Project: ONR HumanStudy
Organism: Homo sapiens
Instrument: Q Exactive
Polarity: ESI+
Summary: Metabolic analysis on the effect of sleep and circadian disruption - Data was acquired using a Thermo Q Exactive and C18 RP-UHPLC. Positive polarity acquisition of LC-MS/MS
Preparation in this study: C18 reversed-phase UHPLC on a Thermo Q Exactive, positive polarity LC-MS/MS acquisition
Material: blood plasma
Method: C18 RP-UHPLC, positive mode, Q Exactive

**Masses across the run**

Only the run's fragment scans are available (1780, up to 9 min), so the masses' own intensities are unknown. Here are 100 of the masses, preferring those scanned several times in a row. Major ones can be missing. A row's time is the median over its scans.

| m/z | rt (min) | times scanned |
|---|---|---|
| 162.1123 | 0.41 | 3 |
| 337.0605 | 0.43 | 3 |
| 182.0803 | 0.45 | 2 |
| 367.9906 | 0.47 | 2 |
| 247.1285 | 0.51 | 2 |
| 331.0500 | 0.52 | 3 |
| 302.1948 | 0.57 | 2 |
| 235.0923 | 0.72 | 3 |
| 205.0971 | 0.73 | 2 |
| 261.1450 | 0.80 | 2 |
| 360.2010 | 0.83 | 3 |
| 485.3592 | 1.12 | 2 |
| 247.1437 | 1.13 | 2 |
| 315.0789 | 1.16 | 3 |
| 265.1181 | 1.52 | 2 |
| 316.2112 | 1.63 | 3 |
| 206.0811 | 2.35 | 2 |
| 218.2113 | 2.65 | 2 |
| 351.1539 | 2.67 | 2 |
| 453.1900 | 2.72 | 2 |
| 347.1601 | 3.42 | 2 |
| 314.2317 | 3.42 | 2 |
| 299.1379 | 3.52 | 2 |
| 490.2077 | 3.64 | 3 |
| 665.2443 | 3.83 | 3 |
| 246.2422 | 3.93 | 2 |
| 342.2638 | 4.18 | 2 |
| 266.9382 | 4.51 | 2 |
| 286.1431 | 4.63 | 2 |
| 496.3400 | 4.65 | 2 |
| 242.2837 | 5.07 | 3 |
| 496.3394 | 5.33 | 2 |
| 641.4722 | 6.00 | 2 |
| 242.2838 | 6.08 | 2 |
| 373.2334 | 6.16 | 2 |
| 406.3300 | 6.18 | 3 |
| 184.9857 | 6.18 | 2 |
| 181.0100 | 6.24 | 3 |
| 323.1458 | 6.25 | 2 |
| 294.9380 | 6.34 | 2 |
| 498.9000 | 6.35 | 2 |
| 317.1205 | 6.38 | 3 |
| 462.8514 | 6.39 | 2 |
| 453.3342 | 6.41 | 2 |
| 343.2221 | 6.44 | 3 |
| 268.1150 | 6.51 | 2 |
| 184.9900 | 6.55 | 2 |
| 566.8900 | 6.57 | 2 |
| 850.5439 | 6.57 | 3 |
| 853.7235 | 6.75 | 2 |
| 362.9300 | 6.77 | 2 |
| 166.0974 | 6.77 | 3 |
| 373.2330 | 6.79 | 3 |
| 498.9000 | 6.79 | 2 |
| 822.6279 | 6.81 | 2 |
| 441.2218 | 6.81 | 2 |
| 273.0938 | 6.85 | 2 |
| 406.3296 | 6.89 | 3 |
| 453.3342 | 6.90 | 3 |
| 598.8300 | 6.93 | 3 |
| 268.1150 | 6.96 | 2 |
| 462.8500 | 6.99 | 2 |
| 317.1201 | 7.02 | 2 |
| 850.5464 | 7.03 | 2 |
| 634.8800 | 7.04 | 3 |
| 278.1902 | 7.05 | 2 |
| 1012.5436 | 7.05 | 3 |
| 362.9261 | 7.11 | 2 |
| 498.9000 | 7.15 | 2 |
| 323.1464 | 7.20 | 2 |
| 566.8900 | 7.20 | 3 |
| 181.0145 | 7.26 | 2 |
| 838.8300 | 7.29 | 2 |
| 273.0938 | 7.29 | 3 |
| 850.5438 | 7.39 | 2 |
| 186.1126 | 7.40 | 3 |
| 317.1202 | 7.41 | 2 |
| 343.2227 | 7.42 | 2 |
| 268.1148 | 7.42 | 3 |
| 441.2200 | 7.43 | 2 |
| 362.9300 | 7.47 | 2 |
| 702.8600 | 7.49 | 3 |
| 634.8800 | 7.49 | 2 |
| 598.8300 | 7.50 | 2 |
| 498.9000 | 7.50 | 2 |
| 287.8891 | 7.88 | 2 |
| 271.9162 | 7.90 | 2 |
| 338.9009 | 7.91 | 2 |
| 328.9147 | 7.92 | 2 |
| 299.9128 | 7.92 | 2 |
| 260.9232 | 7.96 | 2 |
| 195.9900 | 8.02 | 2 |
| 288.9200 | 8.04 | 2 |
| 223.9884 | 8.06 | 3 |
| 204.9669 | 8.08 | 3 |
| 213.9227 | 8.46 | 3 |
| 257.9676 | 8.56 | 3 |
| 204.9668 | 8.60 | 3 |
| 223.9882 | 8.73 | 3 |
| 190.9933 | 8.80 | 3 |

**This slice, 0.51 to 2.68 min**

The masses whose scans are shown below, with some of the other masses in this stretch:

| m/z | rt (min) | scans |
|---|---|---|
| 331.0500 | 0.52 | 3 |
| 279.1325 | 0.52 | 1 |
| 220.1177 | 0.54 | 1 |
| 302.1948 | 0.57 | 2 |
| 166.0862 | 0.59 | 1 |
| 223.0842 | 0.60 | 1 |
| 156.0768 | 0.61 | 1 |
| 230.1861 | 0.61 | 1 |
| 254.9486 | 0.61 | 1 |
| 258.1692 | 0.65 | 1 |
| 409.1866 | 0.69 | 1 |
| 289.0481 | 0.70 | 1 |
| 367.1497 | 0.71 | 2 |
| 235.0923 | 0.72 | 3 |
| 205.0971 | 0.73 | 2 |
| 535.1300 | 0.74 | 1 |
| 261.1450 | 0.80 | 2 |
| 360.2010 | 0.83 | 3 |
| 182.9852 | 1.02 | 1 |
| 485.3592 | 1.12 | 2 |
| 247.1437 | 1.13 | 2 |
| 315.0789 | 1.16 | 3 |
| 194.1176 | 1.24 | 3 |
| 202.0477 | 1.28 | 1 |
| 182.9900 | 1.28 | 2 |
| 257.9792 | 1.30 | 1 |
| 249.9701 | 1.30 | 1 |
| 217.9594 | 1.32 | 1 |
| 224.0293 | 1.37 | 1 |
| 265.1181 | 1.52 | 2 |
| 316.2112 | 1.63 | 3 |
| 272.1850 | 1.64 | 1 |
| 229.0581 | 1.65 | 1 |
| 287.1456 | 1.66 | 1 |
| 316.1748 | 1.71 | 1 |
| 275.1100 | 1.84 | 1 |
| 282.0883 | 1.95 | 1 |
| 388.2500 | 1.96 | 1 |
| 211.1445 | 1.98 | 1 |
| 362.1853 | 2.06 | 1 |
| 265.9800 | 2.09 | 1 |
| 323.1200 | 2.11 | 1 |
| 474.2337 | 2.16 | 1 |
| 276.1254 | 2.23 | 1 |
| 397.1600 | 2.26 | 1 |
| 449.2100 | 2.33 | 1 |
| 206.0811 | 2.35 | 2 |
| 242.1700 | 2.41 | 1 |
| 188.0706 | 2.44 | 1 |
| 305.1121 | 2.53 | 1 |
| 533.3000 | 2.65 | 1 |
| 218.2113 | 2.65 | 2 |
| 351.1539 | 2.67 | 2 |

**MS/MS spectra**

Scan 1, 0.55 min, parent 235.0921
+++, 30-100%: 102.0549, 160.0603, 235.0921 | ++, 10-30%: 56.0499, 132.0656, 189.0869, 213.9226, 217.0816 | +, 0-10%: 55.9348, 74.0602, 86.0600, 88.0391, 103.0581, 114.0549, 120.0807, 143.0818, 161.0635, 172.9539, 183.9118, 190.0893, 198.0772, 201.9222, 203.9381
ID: Mass differences fit H2O to 217.0816, CH2O2 to 189.0869, C2H5NO2 to 160.0603. Peaks explained: 160.0603 C6H10NO4+, 132.0656 C5H10NO3+, 102.0549 C4H8NO2+. Likely Ethylenediaminetriacetic acid, O=C(O)CNCCN(CC(=O)O)CC(=O)O (C8H14N2O6, [M+H]+). Likely class: Carboxylic acids and derivatives.
Chance of each structure for C8H14N2O6 [M+H]+:
Ethylenediaminetriacetic acid, O=C(O)CNCCN(CC(=O)O)CC(=O)O 0.70
something else 0.30

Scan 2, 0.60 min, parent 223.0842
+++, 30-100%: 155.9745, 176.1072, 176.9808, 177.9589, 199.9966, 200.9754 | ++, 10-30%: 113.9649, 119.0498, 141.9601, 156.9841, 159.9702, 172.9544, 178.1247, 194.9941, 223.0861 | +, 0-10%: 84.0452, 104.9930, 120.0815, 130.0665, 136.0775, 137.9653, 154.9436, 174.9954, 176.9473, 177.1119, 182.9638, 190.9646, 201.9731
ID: Low-mass fragments fit 120.0815 C8H10N+, 84.0452 C4H6NO+.

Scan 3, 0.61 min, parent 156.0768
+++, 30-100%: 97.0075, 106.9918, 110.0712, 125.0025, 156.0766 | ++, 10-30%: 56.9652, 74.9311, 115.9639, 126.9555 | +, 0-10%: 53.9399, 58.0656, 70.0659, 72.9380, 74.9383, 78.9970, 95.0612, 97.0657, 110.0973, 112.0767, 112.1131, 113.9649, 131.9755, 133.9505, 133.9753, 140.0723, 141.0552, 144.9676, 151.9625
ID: Mass differences fit CH2O2 to 110.0712. Composition C6H10N3O2+; not identified further. A better scan would help confirm this. Much of the strong signal is not assigned to this ion.

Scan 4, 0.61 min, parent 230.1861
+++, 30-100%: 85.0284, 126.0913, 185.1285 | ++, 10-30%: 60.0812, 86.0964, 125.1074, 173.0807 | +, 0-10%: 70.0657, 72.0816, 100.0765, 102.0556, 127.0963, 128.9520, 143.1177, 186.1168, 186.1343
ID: Mass differences fit C2H7N to 185.1285. Assigned product ions: 185.1285 C9H17N2O2+, 85.0284 C4H5O2+. Best ion formula, uncertain: C11H24N3O2+.

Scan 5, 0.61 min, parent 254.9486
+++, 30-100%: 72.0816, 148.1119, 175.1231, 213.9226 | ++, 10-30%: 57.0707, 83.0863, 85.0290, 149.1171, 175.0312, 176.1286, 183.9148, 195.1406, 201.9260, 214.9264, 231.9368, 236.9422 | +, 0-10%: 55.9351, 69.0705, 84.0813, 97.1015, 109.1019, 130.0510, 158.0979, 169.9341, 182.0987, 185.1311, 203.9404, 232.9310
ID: Reads as iron adduct ion (FeC4H9NO6S+).

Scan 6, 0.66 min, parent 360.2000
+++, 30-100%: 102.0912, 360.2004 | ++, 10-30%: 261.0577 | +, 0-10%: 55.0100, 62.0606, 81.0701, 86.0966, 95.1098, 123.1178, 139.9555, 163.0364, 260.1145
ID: Likely formula C17H29NO7 ([M+H]+, ion C17H30NO7+).
Chance of each structure for C17H29NO7 [M+H]+:
CC1(C)CC(OC(=O)CC(CC(=O)O)C(=O)O)CC(C)(C)N1CCO (in silico) 0.13
something else 0.87

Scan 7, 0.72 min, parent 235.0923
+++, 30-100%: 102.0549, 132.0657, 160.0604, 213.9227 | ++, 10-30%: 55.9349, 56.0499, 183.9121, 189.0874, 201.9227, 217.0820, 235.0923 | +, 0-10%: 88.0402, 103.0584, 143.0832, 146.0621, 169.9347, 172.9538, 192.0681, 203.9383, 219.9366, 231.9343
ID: Mass differences fit H2O to 217.0820, CH2O2 to 189.0874, C2H5NO2 to 160.0604. Peaks explained: 160.0604 C6H10NO4+, 102.0549 C4H8NO2+. Likely Ethylenediaminetriacetic acid, O=C(O)CNCCN(CC(=O)O)CC(=O)O (C8H14N2O6, [M+H]+). Likely class: Carboxylic acids and derivatives.
Chance of each structure for C8H14N2O6 [M+H]+:
Ethylenediaminetriacetic acid, O=C(O)CNCCN(CC(=O)O)CC(=O)O 0.72
something else 0.28

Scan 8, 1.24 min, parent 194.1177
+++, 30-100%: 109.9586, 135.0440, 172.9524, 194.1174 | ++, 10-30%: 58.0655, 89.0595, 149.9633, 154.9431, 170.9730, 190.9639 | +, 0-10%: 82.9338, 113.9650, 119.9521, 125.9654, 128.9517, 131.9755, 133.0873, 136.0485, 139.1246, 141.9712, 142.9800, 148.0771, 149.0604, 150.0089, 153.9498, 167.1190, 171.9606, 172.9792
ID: Mass differences fit C3H9N to 135.0440. Peaks explained: 149.0604 C9H9O2+, 135.0440 C8H7O2+, 58.0655 C3H8N+. Best ion formula, uncertain: C11H16NO2+.

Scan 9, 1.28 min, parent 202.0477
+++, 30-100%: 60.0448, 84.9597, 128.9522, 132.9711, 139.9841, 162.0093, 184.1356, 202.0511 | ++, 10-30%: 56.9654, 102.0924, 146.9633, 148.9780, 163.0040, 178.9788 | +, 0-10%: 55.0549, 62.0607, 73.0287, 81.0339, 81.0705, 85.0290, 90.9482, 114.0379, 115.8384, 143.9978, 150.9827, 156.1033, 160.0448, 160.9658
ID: Composition C9H9NNaO3+; not identified further. Another ion of the same compound would help confirm this. Much of the strong signal is not assigned to this ion.

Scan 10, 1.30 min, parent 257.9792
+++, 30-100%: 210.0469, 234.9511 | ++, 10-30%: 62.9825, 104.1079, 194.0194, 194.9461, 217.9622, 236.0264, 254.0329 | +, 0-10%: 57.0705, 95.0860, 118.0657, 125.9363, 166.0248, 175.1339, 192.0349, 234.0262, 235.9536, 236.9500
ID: Unknown.

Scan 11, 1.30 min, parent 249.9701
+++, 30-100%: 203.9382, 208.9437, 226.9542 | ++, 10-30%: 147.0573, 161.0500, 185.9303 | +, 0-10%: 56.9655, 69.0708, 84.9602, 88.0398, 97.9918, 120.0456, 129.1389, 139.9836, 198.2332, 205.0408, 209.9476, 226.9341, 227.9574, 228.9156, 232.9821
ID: Likely inorganic or metal-containing ion.

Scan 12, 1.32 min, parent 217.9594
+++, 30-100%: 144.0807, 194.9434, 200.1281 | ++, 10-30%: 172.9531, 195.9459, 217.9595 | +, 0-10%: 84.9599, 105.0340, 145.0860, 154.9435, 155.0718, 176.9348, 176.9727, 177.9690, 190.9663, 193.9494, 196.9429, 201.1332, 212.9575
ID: Likely inorganic or metal-containing ion.

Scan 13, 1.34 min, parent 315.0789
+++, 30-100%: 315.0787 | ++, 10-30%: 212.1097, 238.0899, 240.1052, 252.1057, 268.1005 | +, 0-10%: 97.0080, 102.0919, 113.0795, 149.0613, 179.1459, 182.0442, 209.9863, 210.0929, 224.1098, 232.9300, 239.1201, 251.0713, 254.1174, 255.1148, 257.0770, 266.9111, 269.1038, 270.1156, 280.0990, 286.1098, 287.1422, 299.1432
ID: Best ion formula, uncertain: C10H16N2NaO8+. A better scan would help confirm this.

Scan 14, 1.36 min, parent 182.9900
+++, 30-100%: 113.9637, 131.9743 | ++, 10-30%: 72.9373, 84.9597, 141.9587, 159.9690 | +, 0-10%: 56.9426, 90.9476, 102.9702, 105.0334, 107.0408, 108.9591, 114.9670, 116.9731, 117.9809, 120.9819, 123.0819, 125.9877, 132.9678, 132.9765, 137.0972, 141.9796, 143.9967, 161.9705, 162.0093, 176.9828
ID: Likely inorganic or metal-containing ion.

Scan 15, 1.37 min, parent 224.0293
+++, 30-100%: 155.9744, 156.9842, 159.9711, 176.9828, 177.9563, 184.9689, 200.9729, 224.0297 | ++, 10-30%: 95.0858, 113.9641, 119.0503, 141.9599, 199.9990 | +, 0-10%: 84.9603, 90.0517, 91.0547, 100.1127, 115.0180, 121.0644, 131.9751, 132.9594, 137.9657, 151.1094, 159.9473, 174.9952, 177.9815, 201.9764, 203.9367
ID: Likely inorganic or metal-containing ion.

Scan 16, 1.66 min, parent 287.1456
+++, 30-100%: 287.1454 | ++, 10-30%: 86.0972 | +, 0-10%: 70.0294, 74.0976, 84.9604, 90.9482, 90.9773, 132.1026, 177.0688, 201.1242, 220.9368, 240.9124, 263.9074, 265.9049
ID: Low-mass fragments fit 86.0972 C5H12N+, 70.0294 C3H4NO+.

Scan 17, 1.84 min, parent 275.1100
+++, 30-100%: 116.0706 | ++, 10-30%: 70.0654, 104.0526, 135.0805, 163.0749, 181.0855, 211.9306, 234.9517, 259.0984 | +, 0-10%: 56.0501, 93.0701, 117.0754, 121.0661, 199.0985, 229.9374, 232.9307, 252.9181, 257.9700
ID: Low-mass fragments fit 116.0706 C5H10NO2+, 70.0654 C4H8N+, 56.0501 C3H6N+.

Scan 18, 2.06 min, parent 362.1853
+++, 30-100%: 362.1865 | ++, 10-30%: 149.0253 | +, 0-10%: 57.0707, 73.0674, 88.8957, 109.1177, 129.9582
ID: Best ion formula, uncertain: C22H24N3O2+.

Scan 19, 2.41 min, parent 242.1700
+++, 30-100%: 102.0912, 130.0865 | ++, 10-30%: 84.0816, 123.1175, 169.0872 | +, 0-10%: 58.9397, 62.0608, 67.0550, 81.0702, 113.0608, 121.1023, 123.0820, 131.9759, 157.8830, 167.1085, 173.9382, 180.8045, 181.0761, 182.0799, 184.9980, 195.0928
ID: Low-mass fragments fit 123.1175 C9H15+, 84.0816 C5H10N+, 81.0702 C6H9+.

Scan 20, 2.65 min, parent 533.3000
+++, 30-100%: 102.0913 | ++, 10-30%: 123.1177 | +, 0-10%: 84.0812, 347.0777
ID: Fragment formulas: 123.1177 C9H15+, 102.0913 C5H12NO+. Best ion formula, uncertain: C32H41N2O5+.
Chance of each structure for C32H40N2O5 [M+H]+:
O=C1NC(c2ccccc2)COC(=O)C(Cc2ccccc2)CCCC=CCC1CC(=O)N1CCCC1CO 0.22
O=C1NCC(c2ccccc2)OC(=O)C(Cc2ccccc2)CCCC=CCC1CC(=O)N1CCCC1CO 0.06
O=C1NC(Cc2ccccc2)COC(=O)C(Cc2ccccc2)CCC=CCC1CC(=O)N1CCCC1CO 0.05
O=C(CC1CC=CCCC(Cc2ccccc2)C(=O)OCC2CCCN2C1=O)NC(CO)Cc1ccccc1 0.04
something else 0.63

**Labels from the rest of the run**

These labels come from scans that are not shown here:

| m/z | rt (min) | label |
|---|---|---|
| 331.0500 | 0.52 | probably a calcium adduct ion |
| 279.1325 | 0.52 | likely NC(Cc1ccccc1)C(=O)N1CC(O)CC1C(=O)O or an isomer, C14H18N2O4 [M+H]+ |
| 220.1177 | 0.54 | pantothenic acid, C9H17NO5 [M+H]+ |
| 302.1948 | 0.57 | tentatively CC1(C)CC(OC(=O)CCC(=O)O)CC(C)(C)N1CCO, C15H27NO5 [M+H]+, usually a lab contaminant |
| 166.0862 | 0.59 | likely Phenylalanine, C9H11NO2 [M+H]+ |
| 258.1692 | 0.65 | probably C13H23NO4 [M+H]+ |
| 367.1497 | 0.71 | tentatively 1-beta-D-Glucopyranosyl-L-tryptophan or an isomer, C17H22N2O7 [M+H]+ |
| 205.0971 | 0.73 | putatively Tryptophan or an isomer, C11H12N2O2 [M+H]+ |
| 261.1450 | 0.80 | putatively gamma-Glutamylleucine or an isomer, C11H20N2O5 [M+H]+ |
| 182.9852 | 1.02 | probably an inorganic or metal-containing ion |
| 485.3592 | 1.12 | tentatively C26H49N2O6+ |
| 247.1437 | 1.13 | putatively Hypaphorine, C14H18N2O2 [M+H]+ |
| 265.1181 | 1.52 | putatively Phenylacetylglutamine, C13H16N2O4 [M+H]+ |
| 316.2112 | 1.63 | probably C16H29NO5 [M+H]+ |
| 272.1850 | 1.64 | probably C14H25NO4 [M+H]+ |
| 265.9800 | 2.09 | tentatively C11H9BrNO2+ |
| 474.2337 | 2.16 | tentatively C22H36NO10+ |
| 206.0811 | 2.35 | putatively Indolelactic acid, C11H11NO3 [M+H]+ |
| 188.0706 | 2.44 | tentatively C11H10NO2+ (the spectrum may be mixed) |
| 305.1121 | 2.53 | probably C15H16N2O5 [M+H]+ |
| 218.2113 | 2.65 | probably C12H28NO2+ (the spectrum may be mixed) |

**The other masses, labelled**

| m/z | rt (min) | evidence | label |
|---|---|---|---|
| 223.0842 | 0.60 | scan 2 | unknown |
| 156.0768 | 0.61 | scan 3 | probably C6H10N3O2+ (the spectrum may be mixed) |
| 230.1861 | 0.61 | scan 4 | tentatively C11H24N3O2+ |
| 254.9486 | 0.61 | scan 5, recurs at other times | probably an iron adduct ion (perhaps background, or a peak's tail) |
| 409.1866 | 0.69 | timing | probably [2M+H]+ of the molecule that gives 205.0971 (putatively Tryptophan or an isomer) |
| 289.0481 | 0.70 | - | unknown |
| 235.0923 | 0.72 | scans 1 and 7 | likely Ethylenediaminetriacetic acid, C8H14N2O6 [M+H]+ |
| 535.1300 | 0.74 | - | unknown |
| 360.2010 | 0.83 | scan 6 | probably C17H29NO7 [M+H]+ |
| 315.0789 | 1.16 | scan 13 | tentatively C10H16N2NaO8+ |
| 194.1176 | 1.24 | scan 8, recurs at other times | tentatively C11H16NO2+ (perhaps background, or a peak's tail) |
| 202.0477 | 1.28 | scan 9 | probably C9H9NNaO3+ (the spectrum may be mixed) |
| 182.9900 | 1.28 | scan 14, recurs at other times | probably an inorganic or metal-containing ion (perhaps background, or a peak's tail) |
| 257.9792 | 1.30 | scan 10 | unknown |
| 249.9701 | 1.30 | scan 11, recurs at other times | probably an inorganic or metal-containing ion (perhaps background, or a peak's tail) |
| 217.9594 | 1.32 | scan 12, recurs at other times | probably an inorganic or metal-containing ion (perhaps background, or a peak's tail) |
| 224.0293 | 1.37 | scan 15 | probably an inorganic or metal-containing ion |
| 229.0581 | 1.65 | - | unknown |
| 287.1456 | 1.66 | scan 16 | unknown |
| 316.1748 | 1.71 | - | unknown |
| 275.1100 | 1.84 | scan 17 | unknown |
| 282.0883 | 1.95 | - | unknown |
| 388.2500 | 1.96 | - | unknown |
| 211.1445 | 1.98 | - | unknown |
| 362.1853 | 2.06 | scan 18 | tentatively C22H24N3O2+ |
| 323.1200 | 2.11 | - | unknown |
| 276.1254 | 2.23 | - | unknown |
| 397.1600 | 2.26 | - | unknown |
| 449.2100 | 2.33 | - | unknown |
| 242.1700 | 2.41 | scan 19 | unknown |
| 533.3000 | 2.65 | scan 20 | tentatively C32H41N2O5+ |
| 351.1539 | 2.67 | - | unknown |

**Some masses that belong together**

- At 0.73 min, 2 masses probably come from one molecule, putatively Tryptophan or an isomer (C11H12N2O2): 205.0971 [M+H]+ and 409.1866 [2M+H]+.